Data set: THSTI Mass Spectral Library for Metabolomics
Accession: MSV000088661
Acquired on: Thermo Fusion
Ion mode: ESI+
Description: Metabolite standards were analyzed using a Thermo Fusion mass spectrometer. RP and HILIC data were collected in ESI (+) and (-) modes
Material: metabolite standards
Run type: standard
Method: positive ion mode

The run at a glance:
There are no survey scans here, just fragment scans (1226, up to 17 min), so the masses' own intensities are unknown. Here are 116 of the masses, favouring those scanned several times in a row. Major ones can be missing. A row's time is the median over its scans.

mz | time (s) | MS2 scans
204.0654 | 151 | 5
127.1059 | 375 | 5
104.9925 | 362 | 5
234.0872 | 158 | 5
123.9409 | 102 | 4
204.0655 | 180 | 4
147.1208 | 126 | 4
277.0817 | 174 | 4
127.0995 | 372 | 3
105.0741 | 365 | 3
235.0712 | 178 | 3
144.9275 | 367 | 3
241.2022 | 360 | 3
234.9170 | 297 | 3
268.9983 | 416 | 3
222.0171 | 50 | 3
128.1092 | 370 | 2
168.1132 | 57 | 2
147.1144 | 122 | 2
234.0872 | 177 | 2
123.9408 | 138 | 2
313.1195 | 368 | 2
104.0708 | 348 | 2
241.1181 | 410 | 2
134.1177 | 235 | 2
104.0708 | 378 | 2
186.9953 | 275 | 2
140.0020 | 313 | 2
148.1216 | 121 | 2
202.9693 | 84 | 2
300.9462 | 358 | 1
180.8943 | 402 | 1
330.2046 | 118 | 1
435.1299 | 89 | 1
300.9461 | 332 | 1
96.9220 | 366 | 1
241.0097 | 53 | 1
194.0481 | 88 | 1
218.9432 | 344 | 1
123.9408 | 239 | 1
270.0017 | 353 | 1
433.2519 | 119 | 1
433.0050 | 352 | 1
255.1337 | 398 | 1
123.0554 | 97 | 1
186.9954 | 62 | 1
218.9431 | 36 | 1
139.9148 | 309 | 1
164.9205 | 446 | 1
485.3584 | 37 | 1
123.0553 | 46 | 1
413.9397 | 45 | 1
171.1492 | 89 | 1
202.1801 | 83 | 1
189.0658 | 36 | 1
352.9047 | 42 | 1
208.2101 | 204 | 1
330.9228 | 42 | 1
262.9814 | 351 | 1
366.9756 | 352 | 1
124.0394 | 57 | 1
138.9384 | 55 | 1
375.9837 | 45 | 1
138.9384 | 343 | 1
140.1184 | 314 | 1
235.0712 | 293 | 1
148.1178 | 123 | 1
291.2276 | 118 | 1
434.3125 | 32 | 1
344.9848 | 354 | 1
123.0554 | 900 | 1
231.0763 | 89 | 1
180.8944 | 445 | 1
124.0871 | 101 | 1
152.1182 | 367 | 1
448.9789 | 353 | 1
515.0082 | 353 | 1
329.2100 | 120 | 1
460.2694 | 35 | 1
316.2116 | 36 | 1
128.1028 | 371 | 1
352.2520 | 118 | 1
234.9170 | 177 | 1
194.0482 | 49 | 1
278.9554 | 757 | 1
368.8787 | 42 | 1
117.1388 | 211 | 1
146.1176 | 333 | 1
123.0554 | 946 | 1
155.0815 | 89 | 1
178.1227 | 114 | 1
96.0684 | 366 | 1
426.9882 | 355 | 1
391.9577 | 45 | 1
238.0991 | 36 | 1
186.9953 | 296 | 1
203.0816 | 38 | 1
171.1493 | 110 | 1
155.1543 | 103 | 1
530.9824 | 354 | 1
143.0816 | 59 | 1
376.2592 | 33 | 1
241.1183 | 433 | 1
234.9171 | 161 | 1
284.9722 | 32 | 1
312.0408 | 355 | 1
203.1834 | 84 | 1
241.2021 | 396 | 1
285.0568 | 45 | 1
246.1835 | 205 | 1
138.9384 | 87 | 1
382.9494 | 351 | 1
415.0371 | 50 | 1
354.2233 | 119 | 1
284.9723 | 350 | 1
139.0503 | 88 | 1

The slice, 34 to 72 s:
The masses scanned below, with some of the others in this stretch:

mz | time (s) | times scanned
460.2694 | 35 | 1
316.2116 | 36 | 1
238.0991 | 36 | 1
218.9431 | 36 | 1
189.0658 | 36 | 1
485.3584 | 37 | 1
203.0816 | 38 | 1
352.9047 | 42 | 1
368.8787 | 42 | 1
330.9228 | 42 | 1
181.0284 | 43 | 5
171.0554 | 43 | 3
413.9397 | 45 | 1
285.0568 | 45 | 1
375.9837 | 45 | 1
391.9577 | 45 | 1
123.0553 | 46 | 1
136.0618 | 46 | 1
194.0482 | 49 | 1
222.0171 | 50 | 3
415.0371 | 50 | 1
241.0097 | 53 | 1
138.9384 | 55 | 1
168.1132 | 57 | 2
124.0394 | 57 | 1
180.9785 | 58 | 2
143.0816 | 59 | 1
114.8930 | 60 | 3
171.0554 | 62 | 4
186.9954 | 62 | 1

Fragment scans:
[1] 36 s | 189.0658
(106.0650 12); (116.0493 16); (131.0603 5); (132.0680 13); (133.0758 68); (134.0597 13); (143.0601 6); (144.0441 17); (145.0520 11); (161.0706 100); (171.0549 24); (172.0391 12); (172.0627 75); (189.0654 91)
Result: Likely formula C10H8N2O2 ([M+H]+, ion C10H9N2O2+). Confidence 0.95.
Assigned peaks: m/z 106.0650 C7H8N+ (C3HNO2 lost); m/z 116.0493 C8H6N+ (C2H3NO2 lost); m/z 131.0603 C8H7N2+ (C2H2O2 lost); m/z 132.0680 C8H8N2+•; m/z 133.0758 C8H9N2+ (C2O2 lost); m/z 134.0597 C8H8NO+ (C2HNO lost); m/z 143.0601 C9H7N2+ (CH2O2 lost); m/z 144.0441 C9H6NO+ (CH3NO lost); m/z 145.0520 C9H7NO+•; m/z 161.0706 C9H9N2O+ (CO lost); m/z 171.0549 C10H7N2O+ (H2O lost); m/z 172.0391 C10H6NO2+ (NH3 lost); m/z 172.0627 C10H8N2O+•; m/z 189.0654 precursor
Possible structures for C10H8N2O2 [M+H]+ (probability): furo[2,3-f][1]benzofuran-4,8-diamine, Nc1c2ccoc2c(N)c2ccoc12 0.19; 1,7-dihydropyrrolo[3,2-f]indole-2,6-diol, Oc1cc2cc3cc(O)[nH]c3cc2[nH]1 0.16; 1,5-dihydropyrrolo[2,3-f]indole-4,8-diol, Oc1c2cc[nH]c2c(O)c2cc[nH]c12 0.14; 1,5-dihydropyrrolo[2,3-f]indole-3,7-diol, Oc1c[nH]c2cc3c(O)c[nH]c3cc12 0.11; 1,8-dihydropyrrolo[3,2-g]indole-4,5-diol, Oc1c(O)c2cc[nH]c2c2[nH]ccc12 0.08; something else 0.32

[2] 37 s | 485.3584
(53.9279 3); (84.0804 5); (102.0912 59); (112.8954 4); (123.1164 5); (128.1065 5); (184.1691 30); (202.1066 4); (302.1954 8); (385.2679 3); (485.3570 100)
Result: Likely formula C26H48N2O6 ([M+H]+, ion C26H49N2O6+). Confidence 0.97. Class: Piperidines.
Assigned peaks: m/z 84.0804 C5H10N+; m/z 102.0912 C5H12NO+; m/z 123.1164 C9H15+; m/z 128.1065 C7H14NO+; m/z 184.1691 C11H22NO+; m/z 202.1066 C9H16NO4+; m/z 302.1954 C15H28NO5+; m/z 485.3570 precursor
Possible structures for C26H48N2O6 [M+H]+ (probability): CC1(C)CC(OC(=O)CCC(=O)OC2CC(C)(C)N(CCO)C(C)(C)C2)CC(C)(C)N1CCO 0.49; CCON1C(C)(C)CC(OC(=O)CCC(=O)OC2CC(C)(C)N(OCC)C(C)(C)C2)CC1(C)C 0.05; something else 0.46

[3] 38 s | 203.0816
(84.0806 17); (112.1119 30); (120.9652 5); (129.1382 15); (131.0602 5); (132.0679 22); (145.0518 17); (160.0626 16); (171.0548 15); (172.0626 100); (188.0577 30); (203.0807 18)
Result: Ion formula probably C11H11N2O2+. Confidence 0.89.
Assigned peaks: m/z 131.0602 C8H7N2+ (C3H4O2 lost); m/z 132.0679 C8H8N2+•; m/z 145.0518 C9H7NO+•; m/z 160.0626 C9H8N2O+•; m/z 171.0548 C10H7N2O+ (CH4O lost); m/z 172.0626 C10H8N2O+•; m/z 188.0577 C10H8N2O2+•; m/z 203.0807 precursor

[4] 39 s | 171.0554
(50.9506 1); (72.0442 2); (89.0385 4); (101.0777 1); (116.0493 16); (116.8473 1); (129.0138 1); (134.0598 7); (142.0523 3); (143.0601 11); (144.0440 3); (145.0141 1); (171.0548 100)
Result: Likely formula C10H6N2O ([M+H]+, ion C10H7N2O+). Confidence 0.90.
Assigned peaks: m/z 89.0385 C7H5+ (C3H2N2O lost); m/z 116.0493 C8H6N+ (C2HNO lost); m/z 142.0523 C9H6N2+•; m/z 143.0601 C9H7N2+ (CO lost); m/z 144.0440 C9H6NO+ (HCN lost); m/z 171.0548 precursor

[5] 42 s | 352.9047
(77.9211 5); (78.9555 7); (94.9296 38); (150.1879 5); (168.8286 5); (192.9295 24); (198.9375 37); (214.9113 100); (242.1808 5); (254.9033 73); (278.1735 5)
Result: Likely inorganic or metal-containing ion. Confidence 0.80.

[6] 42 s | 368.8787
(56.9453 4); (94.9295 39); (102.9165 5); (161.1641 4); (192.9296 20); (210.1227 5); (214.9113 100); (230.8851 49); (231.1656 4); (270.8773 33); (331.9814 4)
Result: Likely inorganic or metal-containing ion. Confidence 0.80.

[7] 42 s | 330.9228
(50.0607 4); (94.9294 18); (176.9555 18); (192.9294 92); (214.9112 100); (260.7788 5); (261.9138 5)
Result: Likely inorganic or metal-containing ion. Confidence 0.80.

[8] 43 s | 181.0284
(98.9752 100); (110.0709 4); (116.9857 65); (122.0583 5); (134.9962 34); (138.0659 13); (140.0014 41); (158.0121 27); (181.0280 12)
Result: Probably not a sample metabolite as such: calcium adduct ion, CaC6H9N2O2+. Confidence 0.89.

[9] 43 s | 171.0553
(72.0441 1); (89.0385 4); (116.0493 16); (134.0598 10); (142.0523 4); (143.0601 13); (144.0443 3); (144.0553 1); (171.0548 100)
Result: Likely formula C10H6N2O ([M+H]+, ion C10H7N2O+). Confidence 0.91.
Assigned peaks: m/z 89.0385 C7H5+ (C3H2N2O lost); m/z 116.0493 C8H6N+ (C2HNO lost); m/z 142.0523 C9H6N2+•; m/z 143.0601 C9H7N2+ (CO lost); m/z 144.0443 C9H6NO+ (HCN lost); m/z 171.0548 precursor

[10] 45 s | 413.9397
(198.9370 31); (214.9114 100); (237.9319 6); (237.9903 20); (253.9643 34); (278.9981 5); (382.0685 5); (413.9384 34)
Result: Likely inorganic or metal-containing ion. Confidence 0.65.

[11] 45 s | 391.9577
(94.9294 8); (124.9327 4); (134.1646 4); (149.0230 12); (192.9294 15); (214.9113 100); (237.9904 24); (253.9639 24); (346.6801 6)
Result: Likely inorganic or metal-containing ion. Confidence 0.65.

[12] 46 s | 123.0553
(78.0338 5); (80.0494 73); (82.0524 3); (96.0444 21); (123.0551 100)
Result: [M+H]+ of C6H6N2O, probably Nicotinamide, NC(=O)c1cccnc1. Confidence 0.89. Class: Pyridines and derivatives.
Assigned peaks: m/z 78.0338 C5H4N+ (CH3NO lost); m/z 80.0494 C5H6N+ (HNCO lost); m/z 96.0444 C5H6NO+ (HCN lost); m/z 123.0551 precursor
Possible structures for C6H6N2O [M+H]+ (probability): Nicotinamide, NC(=O)c1cccnc1 0.89; something else 0.11

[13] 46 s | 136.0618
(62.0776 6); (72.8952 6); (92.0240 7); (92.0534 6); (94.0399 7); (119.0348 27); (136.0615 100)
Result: Ion formula C5H6N5+; adduct and structure open. Confidence 1.00.
Assigned peaks: m/z 92.0240 C4H2N3+ (CH4N2 lost); m/z 94.0399 C4H4N3+ (CH2N2 lost); m/z 119.0348 C5H3N4+ (NH3 lost); m/z 136.0615 precursor

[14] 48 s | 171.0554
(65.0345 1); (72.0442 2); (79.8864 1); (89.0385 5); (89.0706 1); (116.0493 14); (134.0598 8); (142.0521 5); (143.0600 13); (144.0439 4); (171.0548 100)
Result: Likely formula C10H6N2O ([M+H]+, ion C10H7N2O+). Confidence 0.91.
Assigned peaks: m/z 89.0385 C7H5+ (C3H2N2O lost); m/z 116.0493 C8H6N+ (C2HNO lost); m/z 142.0521 C9H6N2+•; m/z 143.0600 C9H7N2+ (CO lost); m/z 144.0439 C9H6NO+ (HCN lost); m/z 171.0548 precursor

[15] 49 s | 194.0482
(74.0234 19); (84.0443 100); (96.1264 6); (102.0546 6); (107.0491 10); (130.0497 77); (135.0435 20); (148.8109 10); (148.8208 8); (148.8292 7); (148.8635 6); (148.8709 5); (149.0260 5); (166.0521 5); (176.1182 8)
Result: Ion formula probably C6H12NO4S+. This spectrum alone may not be enough to confirm it. Confidence 0.84.
Assigned peaks: m/z 74.0234 C2H4NO2+; m/z 84.0443 C4H6NO+; m/z 102.0546 C4H8NO2+ (C2H4O2S lost); m/z 130.0497 C5H8NO3+ (CH4OS lost); m/z 149.0260 C5H9O3S+ (CH3NO lost)

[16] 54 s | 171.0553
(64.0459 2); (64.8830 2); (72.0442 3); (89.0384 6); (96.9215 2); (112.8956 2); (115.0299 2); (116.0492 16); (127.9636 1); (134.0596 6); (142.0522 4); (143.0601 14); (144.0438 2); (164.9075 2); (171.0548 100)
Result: Likely formula C10H6N2O ([M+H]+, ion C10H7N2O+). Confidence 0.90.
Assigned peaks: m/z 89.0384 C7H5+ (C3H2N2O lost); m/z 116.0492 C8H6N+ (C2HNO lost); m/z 142.0522 C9H6N2+•; m/z 143.0601 C9H7N2+ (CO lost); m/z 144.0438 C9H6NO+ (HCN lost); m/z 171.0548 precursor

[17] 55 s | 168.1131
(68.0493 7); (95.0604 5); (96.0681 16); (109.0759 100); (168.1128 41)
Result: Likely formula C8H13N3O ([M+H]+, ion C8H14N3O+). Confidence 0.96.
Assigned peaks: m/z 68.0493 C4H6N+; m/z 95.0604 C5H7N2+ (C3H7NO lost); m/z 109.0759 C6H9N2+ (C2H5NO lost); m/z 168.1128 precursor
Possible structures for C8H13N3O [M+H]+ (probability): N-[2-(1-methylimidazol-4-yl)ethyl]acetamide, CC(=O)NCCc1cn(C)cn1 0.17; CC(=O)N(C)CCc1c[nH]cn1 (in silico) 0.12; N-[2-(2-methyl-1H-imidazol-5-yl)ethyl]acetamide, CC(=O)NCCc1cnc(C)[nH]1 0.09; something else 0.62

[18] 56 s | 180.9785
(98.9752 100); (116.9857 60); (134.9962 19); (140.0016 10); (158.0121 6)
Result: Likely inorganic or metal-containing ion. Confidence 0.80.

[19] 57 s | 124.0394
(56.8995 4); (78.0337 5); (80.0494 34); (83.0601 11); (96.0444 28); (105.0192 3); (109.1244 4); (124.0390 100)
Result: [M+H]+ of C6H5NO2; probably nicotinic acid, O=C(O)c1cccnc1 or a near isomer. Confidence 0.72. Class: Pyridines and derivatives.
Assigned peaks: m/z 78.0337 C5H4N+ (CH2O2 lost); m/z 80.0494 C5H6N+ (CO2 lost); m/z 96.0444 C5H6NO+ (CO lost); m/z 124.0390 precursor
Possible structures for C6H5NO2 [M+H]+ (probability): nicotinic acid, O=C(O)c1cccnc1 0.48; Isonicotinic acid, O=C(O)c1ccncc1 0.07; 1,4-dihydrofuro[3,4-b]pyrrol-6-one, O=C1OCc2cc[nH]c21 0.03; something else 0.42

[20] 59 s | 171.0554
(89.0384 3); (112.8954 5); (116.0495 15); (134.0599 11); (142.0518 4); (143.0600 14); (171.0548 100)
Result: Likely formula C10H6N2O ([M+H]+, ion C10H7N2O+). Confidence 0.91.
Assigned peaks: m/z 89.0384 C7H5+ (C3H2N2O lost); m/z 116.0495 C8H6N+ (C2HNO lost); m/z 142.0518 C9H6N2+•; m/z 143.0600 C9H7N2+ (CO lost); m/z 171.0548 precursor

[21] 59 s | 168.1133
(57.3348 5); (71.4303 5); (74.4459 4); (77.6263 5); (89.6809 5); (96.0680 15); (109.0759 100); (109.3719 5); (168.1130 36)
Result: Likely formula C8H13N3O ([M+H]+, ion C8H14N3O+). A better scan would help confirm this. Confidence 0.92.
Assigned peaks: m/z 109.0759 C6H9N2+ (C2H5NO lost); m/z 168.1130 precursor
Possible structures for C8H13N3O [M+H]+ (probability): N-[2-(1-methylimidazol-4-yl)ethyl]acetamide, CC(=O)NCCc1cn(C)cn1 0.15; CC(=O)N(C)CCc1c[nH]cn1 (in silico) 0.10; N-[2-(2-methyl-1H-imidazol-5-yl)ethyl]acetamide, CC(=O)NCCc1cnc(C)[nH]1 0.08; something else 0.67

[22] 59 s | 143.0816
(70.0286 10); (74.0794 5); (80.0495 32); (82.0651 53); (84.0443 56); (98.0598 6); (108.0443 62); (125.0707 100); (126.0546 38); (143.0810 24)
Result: Likely formula C6H10N2O2 ([M+H]+, ion C6H11N2O2+). Confidence 0.98.
Assigned peaks: m/z 70.0286 C3H4NO+ (C3H7NO lost); m/z 80.0495 C5H6N+ (CH5NO2 lost); m/z 82.0651 C5H8N+ (CH3NO2 lost); m/z 84.0443 C4H6NO+ (C2H5NO lost); m/z 98.0598 C5H8NO+ (CH3NO lost); m/z 108.0443 C6H6NO+ (H2O + NH3 lost); m/z 125.0707 C6H9N2O+ (H2O lost); m/z 126.0546 C6H8NO2+ (NH3 lost); m/z 143.0810 precursor

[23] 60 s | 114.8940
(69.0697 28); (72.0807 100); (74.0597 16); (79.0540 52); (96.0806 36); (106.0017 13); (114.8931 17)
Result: No formula scored well. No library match.

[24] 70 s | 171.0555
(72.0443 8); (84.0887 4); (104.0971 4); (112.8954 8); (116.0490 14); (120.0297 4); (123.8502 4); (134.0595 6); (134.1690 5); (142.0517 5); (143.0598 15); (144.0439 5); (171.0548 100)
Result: Ion formula probably C10H7N2O+. This spectrum alone may not be enough to confirm it.

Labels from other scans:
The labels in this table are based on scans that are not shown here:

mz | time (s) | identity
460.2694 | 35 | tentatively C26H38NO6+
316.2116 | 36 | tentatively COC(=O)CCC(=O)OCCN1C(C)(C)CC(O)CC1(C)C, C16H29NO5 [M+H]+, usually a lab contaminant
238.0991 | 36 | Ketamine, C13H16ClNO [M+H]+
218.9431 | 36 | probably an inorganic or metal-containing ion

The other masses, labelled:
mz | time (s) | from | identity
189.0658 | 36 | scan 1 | probably C10H8N2O2 [M+H]+
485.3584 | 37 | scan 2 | probably C26H48N2O6 [M+H]+
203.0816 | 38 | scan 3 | tentatively C11H11N2O2+
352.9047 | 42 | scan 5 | probably an inorganic or metal-containing ion
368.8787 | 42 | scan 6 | probably an inorganic or metal-containing ion
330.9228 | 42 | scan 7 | probably an inorganic or metal-containing ion
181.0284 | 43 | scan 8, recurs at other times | probably a calcium adduct ion (perhaps background, or a peak's tail)
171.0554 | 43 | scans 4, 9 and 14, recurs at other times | probably C10H6N2O [M+H]+ (perhaps background, or a peak's tail)
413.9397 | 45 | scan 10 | probably an inorganic or metal-containing ion
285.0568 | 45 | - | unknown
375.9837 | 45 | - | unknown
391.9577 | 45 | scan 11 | probably an inorganic or metal-containing ion
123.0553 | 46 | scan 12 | likely Nicotinamide, C6H6N2O [M+H]+
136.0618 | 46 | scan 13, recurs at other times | C5H6N5+ (perhaps background, or a peak's tail)
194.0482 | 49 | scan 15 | tentatively C6H12NO4S+
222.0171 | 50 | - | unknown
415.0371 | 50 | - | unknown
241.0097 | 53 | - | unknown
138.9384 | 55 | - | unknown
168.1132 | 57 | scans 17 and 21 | probably C8H13N3O [M+H]+
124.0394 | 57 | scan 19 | likely nicotinic acid or an isomer, C6H5NO2 [M+H]+
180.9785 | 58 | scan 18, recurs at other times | probably an inorganic or metal-containing ion (perhaps background, or a peak's tail)
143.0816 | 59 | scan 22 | probably C6H10N2O2 [M+H]+
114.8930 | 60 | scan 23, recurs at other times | unknown (perhaps background, or a peak's tail)
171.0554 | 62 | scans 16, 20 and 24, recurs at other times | probably C10H6N2O [M+H]+ (perhaps background, or a peak's tail)
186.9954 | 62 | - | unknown